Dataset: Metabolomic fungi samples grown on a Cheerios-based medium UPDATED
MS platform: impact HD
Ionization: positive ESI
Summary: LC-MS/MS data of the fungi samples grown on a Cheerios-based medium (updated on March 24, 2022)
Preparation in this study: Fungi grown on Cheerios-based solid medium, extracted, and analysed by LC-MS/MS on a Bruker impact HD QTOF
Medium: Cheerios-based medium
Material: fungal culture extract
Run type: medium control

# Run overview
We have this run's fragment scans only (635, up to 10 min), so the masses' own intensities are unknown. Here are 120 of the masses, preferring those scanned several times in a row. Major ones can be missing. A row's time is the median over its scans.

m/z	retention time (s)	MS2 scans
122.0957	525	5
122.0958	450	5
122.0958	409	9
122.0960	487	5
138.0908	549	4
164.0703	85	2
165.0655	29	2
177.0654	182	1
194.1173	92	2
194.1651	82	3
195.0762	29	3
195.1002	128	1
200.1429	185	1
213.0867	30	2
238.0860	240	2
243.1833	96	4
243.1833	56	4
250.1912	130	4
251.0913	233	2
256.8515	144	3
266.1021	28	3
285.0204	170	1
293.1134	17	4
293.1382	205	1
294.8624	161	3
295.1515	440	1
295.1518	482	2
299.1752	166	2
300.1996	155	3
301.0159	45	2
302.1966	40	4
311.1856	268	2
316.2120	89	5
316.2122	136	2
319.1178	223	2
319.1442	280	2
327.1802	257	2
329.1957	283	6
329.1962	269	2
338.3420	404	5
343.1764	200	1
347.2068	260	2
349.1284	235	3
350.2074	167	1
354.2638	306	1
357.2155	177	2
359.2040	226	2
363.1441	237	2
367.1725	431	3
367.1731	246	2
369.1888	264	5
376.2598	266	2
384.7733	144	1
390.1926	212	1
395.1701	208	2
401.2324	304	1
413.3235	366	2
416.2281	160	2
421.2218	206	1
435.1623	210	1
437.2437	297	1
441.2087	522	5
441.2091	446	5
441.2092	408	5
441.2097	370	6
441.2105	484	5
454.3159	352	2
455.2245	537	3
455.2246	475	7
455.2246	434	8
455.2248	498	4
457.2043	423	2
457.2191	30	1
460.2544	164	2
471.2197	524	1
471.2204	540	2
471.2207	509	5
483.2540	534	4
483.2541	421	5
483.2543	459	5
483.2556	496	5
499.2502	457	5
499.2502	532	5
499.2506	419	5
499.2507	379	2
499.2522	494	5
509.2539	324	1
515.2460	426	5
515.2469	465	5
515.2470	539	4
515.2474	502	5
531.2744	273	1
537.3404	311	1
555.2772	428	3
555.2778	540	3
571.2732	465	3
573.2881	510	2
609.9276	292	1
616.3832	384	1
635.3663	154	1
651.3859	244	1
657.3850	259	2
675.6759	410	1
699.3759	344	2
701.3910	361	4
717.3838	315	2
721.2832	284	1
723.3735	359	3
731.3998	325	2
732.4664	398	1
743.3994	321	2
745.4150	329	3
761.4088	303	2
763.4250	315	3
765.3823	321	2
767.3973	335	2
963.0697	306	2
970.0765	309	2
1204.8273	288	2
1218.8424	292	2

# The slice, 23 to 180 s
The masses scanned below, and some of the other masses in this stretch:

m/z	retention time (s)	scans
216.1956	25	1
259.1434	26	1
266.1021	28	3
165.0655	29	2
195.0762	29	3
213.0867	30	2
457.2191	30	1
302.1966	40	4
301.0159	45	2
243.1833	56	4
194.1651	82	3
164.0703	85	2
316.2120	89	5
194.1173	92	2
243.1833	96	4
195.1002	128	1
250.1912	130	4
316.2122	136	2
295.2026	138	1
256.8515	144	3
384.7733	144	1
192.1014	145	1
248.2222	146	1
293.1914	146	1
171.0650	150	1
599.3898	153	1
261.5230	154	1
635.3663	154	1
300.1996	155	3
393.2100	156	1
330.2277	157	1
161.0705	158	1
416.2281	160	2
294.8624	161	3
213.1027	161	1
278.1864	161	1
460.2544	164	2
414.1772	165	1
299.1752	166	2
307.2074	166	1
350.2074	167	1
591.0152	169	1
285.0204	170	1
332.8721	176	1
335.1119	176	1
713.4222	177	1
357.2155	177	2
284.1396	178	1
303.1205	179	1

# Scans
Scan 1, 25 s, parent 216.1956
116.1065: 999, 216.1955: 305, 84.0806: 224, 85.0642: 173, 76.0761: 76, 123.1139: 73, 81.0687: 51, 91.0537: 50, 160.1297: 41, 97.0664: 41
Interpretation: C12H26NO2+; most likely C12H25NO2 as [M+H]+. No structure assigned.
Peak formulas, by exact mass: 76.0761 = C3H10NO+ (C9H16O lost) | 81.0687 = C6H9+ | 84.0806 = C5H10N+ (C7H16O2 lost) | 85.0642 = C5H9O+ (C7H17NO lost) | 91.0537 = C7H7+ | 116.1065 = C6H14NO+ (C6H12O lost) | 216.1955 = C12H26NO2+ (precursor)
Structure candidates for C12H25NO2 [M+H]+, most likely first: 1-(2-methoxyethyl)-2,2,6,6-tetramethylpiperidin-4-ol, COCCN1C(C)(C)CC(O)CC1(C)C, p=46% | 1-(2-hydroxypropyl)-2,2,6,6-tetramethylpiperidin-4-ol, CC(O)CN1C(C)(C)CC(O)CC1(C)C, p=4% | none of these, p=50%

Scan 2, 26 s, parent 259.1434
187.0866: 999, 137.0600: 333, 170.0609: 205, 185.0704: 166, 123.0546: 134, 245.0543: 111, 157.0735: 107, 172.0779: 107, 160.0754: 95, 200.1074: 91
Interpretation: C15H19N2O2+; most likely C15H18N2O2 as [M+H]+. No structure assigned.
Peak formulas, by exact mass: 137.0600 = C8H9O2+ (C7H10N2 lost) | 160.0754 = C10H10NO+ (C5H9NO lost) | 185.0704 = C11H9N2O+ (C4H10O lost) | 187.0866 = C11H11N2O+ (C4H8O lost) | 200.1074 = C13H14NO+ (C2H5NO lost)

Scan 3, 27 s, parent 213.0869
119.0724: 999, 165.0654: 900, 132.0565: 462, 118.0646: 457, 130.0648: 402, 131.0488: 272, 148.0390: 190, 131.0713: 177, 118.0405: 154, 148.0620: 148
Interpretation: [M+H]+ of C9H12N2O4; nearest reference NC(CO)C(O)c1ccc([N+](=O)[O-])cc1, or a close isomer. Belongs to Benzene and substituted derivatives.
Peak formulas, by exact mass: 118.0405 = C8H6O+• | 118.0646 = C8H8N+ (CH5NO4 lost) | 119.0724 = C8H9N+• | 148.0390 = C8H6NO2+ | 148.0620 = C8H8N2O+• | 165.0654 = C8H9N2O2+ (CH4O2 lost)

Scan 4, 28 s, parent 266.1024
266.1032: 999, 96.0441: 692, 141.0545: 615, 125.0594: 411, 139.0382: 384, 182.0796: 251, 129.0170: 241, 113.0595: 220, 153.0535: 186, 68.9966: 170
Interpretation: Candidate ion formulas, none certain: C13H16NO5+, score 0.87. If right, neutral C13H15NO5, [M+H]+. Assuming C13H16NO5+: fragment formulas: 182.0796 C9H12NO3+, 153.0535 C8H9O3+, 141.0545 C7H9O3+, 139.0382 C7H7O3+, 129.0170 C5H5O4+, 125.0594 C7H9O2+, 113.0595 C6H9O2+, 96.0441 C5H6NO+, 68.9966 C3HO2+. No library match.

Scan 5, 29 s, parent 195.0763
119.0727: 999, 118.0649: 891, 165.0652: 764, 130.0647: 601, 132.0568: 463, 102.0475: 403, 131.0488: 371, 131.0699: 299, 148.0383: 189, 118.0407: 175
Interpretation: Elutes with scan 3, and together they fit one molecule, C9H12N2O4, as [M+H]+ there and [M+H-H2O]+ here. The ion is then C9H11N2O3+.
Peak formulas, by exact mass: 118.0407 = C8H6O+• | 118.0649 = C8H8N+ (CH3NO3 lost) | 119.0727 = C8H9N+• | 148.0383 = C8H6NO2+ (CH5NO lost) | 165.0652 = C8H9N2O2+ (CH2O lost)

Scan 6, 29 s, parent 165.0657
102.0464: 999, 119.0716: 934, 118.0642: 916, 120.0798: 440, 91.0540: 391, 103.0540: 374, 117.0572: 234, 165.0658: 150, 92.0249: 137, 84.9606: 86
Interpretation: The ion is C8H9N2O2+. May be an in-source fragment.

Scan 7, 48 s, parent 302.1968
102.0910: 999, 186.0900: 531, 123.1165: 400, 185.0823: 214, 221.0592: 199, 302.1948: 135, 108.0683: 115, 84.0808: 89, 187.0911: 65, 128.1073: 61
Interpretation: C15H28NO5+; most likely C15H27NO5 as [M+H]+. No structure assigned.
Peak formulas, by exact mass: 84.0808 = C5H10N+ | 102.0910 = C5H12NO+ | 123.1165 = C9H15+ (C6H13NO5 lost) | 128.1073 = C7H14NO+ (C8H14O4 lost) | 186.0900 = C12H12NO+ | 302.1948 = C15H28NO5+ (precursor)
Structure candidates for C15H27NO5 [M+H]+, most likely first: CC1(C)CC(OC(=O)CCC(=O)O)CC(C)(C)N1CCO, p=52% | CCON1C(C)(C)CC(OC(=O)CCC(=O)O)CC1(C)C, p=3% | none of these, p=45%

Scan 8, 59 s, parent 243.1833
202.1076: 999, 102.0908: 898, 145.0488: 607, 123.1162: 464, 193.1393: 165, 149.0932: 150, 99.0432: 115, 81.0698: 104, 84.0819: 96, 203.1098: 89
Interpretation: Low-mass fragments fit 123.1162 C9H15+, 81.0698 C6H9+. No formula scored well. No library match.

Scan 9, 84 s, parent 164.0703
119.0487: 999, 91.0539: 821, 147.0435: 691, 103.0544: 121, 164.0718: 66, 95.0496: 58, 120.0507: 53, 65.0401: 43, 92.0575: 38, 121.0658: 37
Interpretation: The ion is C9H10NO2+.
Peak formulas, by exact mass: 91.0539 = C7H7+ (C2H3NO2 lost) | 95.0496 = C6H7O+ (C3H3NO lost) | 103.0544 = C8H7+ (CH3NO2 lost) | 119.0487 = C8H7O+ (CH3NO lost) | 147.0435 = C9H7O2+ (NH3 lost) | 164.0718 = C9H10NO2+ (precursor)

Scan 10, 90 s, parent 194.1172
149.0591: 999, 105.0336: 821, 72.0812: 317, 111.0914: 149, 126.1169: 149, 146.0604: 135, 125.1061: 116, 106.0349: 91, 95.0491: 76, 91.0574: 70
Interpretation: C11H16NO2+; most likely C11H15NO2 as [M+H]+. No structure assigned. Class: Benzene and substituted derivatives.
Peak formulas, by exact mass: 72.0812 = C4H10N+ (C7H6O2 lost) | 95.0491 = C6H7O+ (C5H9NO lost) | 105.0336 = C7H5O+ (C4H11NO lost) | 146.0604 = C9H8NO+ | 149.0591 = C9H9O2+ (C2H7N lost)
Structure candidates for C11H15NO2 [M+H]+, most likely first: N-ethyl-N-(2-hydroxyethyl)benzamide, CCN(CCO)C(=O)c1ccccc1, p=5% | 2-(Dimethylamino)ethyl benzoate, CN(C)CCOC(=O)c1ccccc1, p=3% | 1-(dimethylamino)ethyl benzoate, CC(OC(=O)c1ccccc1)N(C)C, p=3% | none of these, p=89%

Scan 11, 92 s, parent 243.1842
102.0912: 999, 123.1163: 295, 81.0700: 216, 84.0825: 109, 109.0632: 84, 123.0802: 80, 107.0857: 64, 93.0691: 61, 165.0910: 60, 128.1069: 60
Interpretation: Low-mass fragments fit 123.1163 C9H15+, 107.0857 C8H11+, 93.0691 C7H9+, 81.0700 C6H9+. No formula scored well. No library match.

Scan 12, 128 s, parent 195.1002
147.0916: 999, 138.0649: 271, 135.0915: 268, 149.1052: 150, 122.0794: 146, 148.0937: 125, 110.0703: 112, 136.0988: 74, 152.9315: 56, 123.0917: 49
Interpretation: Low-mass fragments fit 147.0916 C9H11N2+, 138.0649 C6H8N3O+, 135.0915 C8H11N2+. No formula scored well. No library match.

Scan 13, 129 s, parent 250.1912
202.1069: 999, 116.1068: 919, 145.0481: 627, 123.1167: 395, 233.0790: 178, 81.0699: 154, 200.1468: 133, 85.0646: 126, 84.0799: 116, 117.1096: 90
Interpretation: Low-mass fragments fit 123.1167 C9H15+, 116.1068 C6H14NO+, 85.0646 C5H9O+, 84.0799 C5H10N+, 81.0699 C6H9+. No formula scored well. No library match.

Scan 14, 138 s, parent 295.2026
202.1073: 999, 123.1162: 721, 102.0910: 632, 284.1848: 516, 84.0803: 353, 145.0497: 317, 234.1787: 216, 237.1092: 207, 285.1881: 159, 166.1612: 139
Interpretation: Low-mass fragments fit 123.1162 C9H15+, 102.0910 C5H12NO+, 84.0803 C5H10N+. Often a marker: 84.0803 (lysine or pipecolate immonium); isomers are possible. No formula scored well. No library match.

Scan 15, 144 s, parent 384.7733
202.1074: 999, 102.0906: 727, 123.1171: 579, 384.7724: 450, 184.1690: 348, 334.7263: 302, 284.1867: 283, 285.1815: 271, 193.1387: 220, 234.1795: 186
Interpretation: Low-mass fragments fit 123.1171 C9H15+. No formula scored well. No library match.

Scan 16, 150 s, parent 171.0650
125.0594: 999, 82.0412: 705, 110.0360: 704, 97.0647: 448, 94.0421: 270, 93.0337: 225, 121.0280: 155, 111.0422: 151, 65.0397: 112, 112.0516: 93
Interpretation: C8H11O4+; most likely C8H10O4 as [M+H]+. No structure assigned.
Peak formulas, by exact mass: 93.0337 = C6H5O+ (C2H6O3 lost) | 97.0647 = C6H9O+ (C2H2O3 lost) | 110.0360 = C6H6O2+• | 121.0280 = C7H5O2+ | 125.0594 = C7H9O2+ (CH2O2 lost)
Structure candidates for C8H10O4 [M+H]+, most likely first: Penicillic acid, C=C(C)C(=O)C(=CC(=O)O)OC, p=47% | 5-hydroxy-4-methoxy-5-prop-1-en-2-ylfuran-2-one, C=C(C)C1(O)OC(=O)C=C1OC, p=8% | Aspersclerotiorone G, C=C(OC)C1(O)OC(=O)C=C1C, p=6% | 3-methoxy-6,6-dimethylpyran-2,5-dione, COC1=CC(=O)C(C)(C)OC1=O, p=5% | none of these, p=34%

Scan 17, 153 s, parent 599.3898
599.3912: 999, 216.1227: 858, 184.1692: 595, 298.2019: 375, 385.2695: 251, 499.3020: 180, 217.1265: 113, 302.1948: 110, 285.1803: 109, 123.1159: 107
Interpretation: Low-mass fragments fit 123.1159 C9H15+. No formula scored well. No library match.

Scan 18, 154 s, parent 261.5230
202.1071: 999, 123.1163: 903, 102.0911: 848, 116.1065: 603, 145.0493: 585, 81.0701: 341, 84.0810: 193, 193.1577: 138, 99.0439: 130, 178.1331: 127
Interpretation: No formula scored well. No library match.

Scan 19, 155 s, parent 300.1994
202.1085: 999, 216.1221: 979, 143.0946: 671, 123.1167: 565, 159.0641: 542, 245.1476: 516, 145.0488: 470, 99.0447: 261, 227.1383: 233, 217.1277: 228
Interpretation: Low-mass fragments fit 123.1167 C9H15+. No formula scored well. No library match.

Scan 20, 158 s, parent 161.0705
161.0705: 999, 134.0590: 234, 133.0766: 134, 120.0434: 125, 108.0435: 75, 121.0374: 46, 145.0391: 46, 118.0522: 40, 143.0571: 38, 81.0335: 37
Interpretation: The ion is C9H9N2O+.
Peak formulas, by exact mass: 81.0335 = C5H5O+ (C4H4N2 lost) | 108.0435 = C6H6NO+ (C3H3N lost) | 118.0522 = C7H6N2+• | 120.0434 = C7H6NO+ (C2H3N lost) | 133.0766 = C8H9N2+ (CO lost) | 134.0590 = C8H8NO+ (HCN lost) | 145.0391 = C8H5N2O+ (CH4 lost) | 161.0705 = C9H9N2O+ (precursor)

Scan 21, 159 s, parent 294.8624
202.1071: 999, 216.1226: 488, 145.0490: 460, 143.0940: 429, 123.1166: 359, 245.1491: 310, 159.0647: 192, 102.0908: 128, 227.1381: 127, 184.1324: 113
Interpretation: No formula scored well. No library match.

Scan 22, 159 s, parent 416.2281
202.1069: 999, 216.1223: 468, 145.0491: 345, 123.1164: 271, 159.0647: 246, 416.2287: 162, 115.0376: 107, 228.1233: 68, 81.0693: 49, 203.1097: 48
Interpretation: C20H34NO8+; most likely C20H33NO8 as [M+H]+. No structure assigned.
Peak formulas, by exact mass: 81.0693 = C6H9+ | 115.0376 = C5H7O3+ | 123.1164 = C9H15+ | 145.0491 = C6H9O4+ | 159.0647 = C7H11O4+ | 202.1069 = C9H16NO4+ | 216.1223 = C10H18NO4+ | 228.1233 = C11H18NO4+ (C9H16O4 lost) | 416.2287 = C20H34NO8+ (precursor)
Structure candidates for C20H33NO8 [M+H]+, most likely first: COC(=O)CCC(=O)OC1CC(C)(C)N(CCOC(=O)CCC(=O)O)C(C)(C)C1 (in silico), p=21% | none of these, p=79%

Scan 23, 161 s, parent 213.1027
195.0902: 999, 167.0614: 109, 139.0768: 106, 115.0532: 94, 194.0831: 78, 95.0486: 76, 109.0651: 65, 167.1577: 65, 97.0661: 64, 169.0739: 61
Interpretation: C13H13N2O+; most likely C13H12N2O as [M+H]+. No structure assigned.
Peak formulas, by exact mass: 95.0486 = C6H7O+ (C7H6N2 lost) | 109.0651 = C7H9O+ (C6H4N2 lost) | 115.0532 = C9H7+ (C4H6N2O lost) | 195.0902 = C13H11N2+ (H2O lost)
Structure candidates for C13H12N2O [M+H]+, most likely first: Cordysinin C, CC(O)c1nccc2c1[nH]c1ccccc12, p=13% | 2-(1H-perimidin-2-yl)ethanol, OCCC1=Nc2cccc3cccc(c23)N1, p=4% | 2-(9H-beta-Carbolin-1-yl)ethanol, OCCc1nccc2c1[nH]c1ccccc12, p=4% | none of these, p=79%

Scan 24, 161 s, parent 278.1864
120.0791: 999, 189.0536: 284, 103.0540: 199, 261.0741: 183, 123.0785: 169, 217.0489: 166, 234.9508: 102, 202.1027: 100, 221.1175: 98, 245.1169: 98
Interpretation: Low-mass fragments fit 103.0540 C8H7+. No formula scored well. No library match.

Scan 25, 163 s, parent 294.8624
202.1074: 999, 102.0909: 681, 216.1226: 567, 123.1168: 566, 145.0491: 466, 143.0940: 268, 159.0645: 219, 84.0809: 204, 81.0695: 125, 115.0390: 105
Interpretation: Low-mass fragments fit 84.0809 C5H10N+, 81.0695 C6H9+. Often a marker: 84.0809 (lysine or pipecolate immonium); isomers are possible. No formula scored well. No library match.

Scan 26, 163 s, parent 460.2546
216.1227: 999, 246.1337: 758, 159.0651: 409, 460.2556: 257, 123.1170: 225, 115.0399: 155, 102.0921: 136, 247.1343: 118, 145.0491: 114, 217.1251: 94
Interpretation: C22H38NO9+; most likely C22H37NO9 as [M+H]+. No structure assigned.
Peak formulas, by exact mass: 123.1170 = C9H15+ | 145.0491 = C6H9O4+ | 159.0651 = C7H11O4+ | 216.1227 = C10H18NO4+ | 246.1337 = C11H20NO5+ | 460.2556 = C22H38NO9+ (precursor)
Structure candidates for C22H37NO9 [M+H]+, most likely first: COC(=O)CCC(=O)OC1CC(C)(C)N(CCOC(=O)CCC(=O)OCCO)C(C)(C)C1 (in silico), p=20% | none of these, p=80%

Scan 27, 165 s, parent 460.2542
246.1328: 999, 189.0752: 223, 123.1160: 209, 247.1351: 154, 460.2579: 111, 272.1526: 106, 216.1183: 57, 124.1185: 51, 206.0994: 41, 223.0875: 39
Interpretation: C22H38NO9+; most likely C22H37NO9 as [M+H]+. No structure assigned. A better scan would help confirm this.
Peak formulas, by exact mass: 123.1160 = C9H15+ | 189.0752 = C8H13O5+ | 246.1328 = C11H20NO5+ | 460.2579 = C22H38NO9+ (precursor)
Structure candidates for C22H37NO9 [M+H]+, most likely first: COC(=O)CCC(=O)OC1CC(C)(C)N(CCOC(=O)CCC(=O)OCCO)C(C)(C)C1 (in silico), p=15% | none of these, p=85%

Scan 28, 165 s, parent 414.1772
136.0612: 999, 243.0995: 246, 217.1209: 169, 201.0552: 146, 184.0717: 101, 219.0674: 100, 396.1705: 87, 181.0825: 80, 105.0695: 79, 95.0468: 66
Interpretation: Best ion formula, uncertain: C20H24N5O5+. Class: Purine nucleosides.
Peak formulas, by exact mass: 105.0695 = C8H9+ | 136.0612 = C5H6N5+ | 184.0717 = C7H10N3O3+ | 217.1209 = C14H17O2+ (C6H7N5O3 lost) | 219.0674 = C15H9NO+• | 243.0995 = C13H13N3O2+•
Structure candidates for C20H23N5O5 [M+H]+, most likely first: OCC1OC(n2cnc3c(NC4CCCc5c(O)cccc54)ncnc32)C(O)C1O, p=9% | Nc1ncnc2c1ncn2C1(CC2(O)CCc3ccccc32)OC(CO)C(O)C1O, p=4% | none of these, p=87%

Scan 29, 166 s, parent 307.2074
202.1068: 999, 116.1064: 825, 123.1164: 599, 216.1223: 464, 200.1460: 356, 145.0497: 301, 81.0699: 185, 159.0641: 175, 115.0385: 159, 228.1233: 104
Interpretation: Low-mass fragments fit 123.1164 C9H15+, 81.0699 C6H9+. No formula scored well. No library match.

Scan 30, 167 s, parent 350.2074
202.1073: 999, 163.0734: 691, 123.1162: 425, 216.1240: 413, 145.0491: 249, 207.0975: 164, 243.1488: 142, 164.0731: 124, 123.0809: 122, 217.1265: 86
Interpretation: Low-mass fragments fit 123.1162 C9H15+. Candidate ion formulas, none certain: C18H28N3O4+, score 0.42. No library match.

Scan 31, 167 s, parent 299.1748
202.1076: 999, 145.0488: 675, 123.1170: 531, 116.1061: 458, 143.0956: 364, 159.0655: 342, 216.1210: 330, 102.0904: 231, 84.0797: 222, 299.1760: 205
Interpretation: Best ion formula, uncertain: C18H23N2O2+. A better scan would help confirm this. Some main peaks are unassigned, so the spectrum may be mixed.

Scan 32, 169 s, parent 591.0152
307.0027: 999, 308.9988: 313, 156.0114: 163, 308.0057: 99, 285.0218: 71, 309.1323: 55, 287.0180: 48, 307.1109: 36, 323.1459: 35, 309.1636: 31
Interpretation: The ion is C20H18Cl2N8NaO4S2+.

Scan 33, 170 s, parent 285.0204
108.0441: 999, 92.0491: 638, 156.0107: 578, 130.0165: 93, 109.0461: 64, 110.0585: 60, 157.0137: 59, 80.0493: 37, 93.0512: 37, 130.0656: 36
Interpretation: Level 2: Sulfachloropyridazine | C10H9ClN4O2S | [M+H]+ | c1(NS(=O)(=O)c2ccc(N)cc2)ccc(Cl)nn1. Class: Benzenoids / Benzene and substituted derivatives.
Peak formulas, by exact mass: 80.0493 = C5H6N+ | 92.0491 = C6H6N+ (*c1ccc(N)cc1) | 108.0441 = C6H6NO+ (C4H4ClN3OS lost) | 130.0165 = C4H5ClN3+ (*Nc1ccc(Cl)nn1) | 156.0107 = C6H6NO2S+ (*S(=O)(=O)c1ccc(N)cc1)

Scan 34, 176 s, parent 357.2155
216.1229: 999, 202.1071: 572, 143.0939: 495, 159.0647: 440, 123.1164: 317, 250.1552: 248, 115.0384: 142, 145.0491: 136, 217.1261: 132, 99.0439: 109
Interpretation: Reads as magnesium adduct ion (MgC17H34N2O2Cl+).

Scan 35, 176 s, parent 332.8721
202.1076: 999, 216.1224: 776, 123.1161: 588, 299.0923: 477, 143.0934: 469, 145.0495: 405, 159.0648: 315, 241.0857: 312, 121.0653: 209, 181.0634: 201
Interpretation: Low-mass fragments fit 123.1161 C9H15+, 121.0653 C8H9O+. No formula scored well. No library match.

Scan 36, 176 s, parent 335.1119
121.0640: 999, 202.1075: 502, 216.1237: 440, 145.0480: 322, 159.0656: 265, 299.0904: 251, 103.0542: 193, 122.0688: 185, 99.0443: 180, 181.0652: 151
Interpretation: Best ion formula, uncertain: C17H19O7+.
Peak formulas, by exact mass: 99.0443 = C5H7O2+ | 103.0542 = C8H7+ | 121.0640 = C8H9O+ | 159.0656 = C7H11O4+ (C10H8O3 lost) | 181.0652 = C13H9O+ (C4H10O6 lost) | 299.0904 = C17H15O5+ (2 H2O lost)

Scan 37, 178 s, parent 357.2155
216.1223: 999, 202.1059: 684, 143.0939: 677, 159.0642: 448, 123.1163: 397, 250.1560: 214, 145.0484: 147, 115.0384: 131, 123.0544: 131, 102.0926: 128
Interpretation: Reads as magnesium adduct ion (MgC17H34N2O2Cl+).

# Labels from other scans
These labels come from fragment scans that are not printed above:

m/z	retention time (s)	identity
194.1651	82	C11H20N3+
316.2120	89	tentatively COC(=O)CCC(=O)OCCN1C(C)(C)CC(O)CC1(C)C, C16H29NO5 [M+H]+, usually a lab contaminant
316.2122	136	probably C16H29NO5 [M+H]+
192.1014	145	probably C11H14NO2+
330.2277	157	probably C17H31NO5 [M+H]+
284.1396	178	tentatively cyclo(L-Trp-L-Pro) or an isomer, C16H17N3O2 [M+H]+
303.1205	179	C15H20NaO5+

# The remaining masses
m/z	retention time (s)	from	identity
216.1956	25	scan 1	probably C12H25NO2 [M+H]+
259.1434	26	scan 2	probably C15H18N2O2 [M+H]+
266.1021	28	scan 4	unassigned
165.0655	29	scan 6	probably C8H9N2O2+
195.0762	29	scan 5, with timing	probably [M+H-H2O]+ of the molecule that gives 213.0867 (tentatively NC(CO)C(O)c1ccc([N+](=O)[O-])cc1 or an isomer)
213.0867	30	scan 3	tentatively NC(CO)C(O)c1ccc([N+](=O)[O-])cc1 or an isomer, C9H12N2O4 [M+H]+
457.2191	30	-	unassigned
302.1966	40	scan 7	probably C15H27NO5 [M+H]+
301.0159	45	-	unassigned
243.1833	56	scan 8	unassigned
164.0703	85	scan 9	C9H10NO2+
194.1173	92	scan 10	probably C11H15NO2 [M+H]+
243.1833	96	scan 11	unassigned
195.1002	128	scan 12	unassigned
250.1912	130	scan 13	unassigned
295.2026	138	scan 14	unassigned
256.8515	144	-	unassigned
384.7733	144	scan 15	unassigned
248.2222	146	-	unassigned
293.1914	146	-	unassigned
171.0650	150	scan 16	probably C8H10O4 [M+H]+
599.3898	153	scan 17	unassigned
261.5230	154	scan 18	unassigned
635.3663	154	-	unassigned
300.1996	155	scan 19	unassigned
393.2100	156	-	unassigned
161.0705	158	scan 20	C9H9N2O+
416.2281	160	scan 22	probably C20H33NO8 [M+H]+
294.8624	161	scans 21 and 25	unassigned
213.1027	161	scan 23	probably C13H12N2O [M+H]+
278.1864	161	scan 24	unassigned
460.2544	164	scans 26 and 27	probably C22H37NO9 [M+H]+
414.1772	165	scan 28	tentatively C20H24N5O5+
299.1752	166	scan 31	tentatively C18H23N2O2+ (the spectrum may be mixed)
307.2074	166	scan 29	unassigned
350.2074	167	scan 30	unassigned
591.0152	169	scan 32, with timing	probably [2M+Na]+ of the molecule that gives 285.0204 (putatively Sulfachloropyridazine), often an added standard
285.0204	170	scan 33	putatively Sulfachloropyridazine, C10H9ClN4O2S [M+H]+, often an added standard
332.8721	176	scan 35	unassigned
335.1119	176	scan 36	tentatively C17H19O7+
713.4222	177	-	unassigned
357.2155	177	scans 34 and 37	probably a magnesium adduct ion

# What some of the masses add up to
- At 30 s, 2 masses probably come from one molecule, tentatively NC(CO)C(O)c1ccc([N+](=O)[O-])cc1 or an isomer (C9H12N2O4): 213.0867 [M+H]+ and 195.0762 [M+H-H2O]+.
- At 170 s, 2 masses probably come from one molecule, putatively Sulfachloropyridazine (C10H9ClN4O2S), often an added standard: 285.0204 [M+H]+ and 591.0152 [2M+Na]+.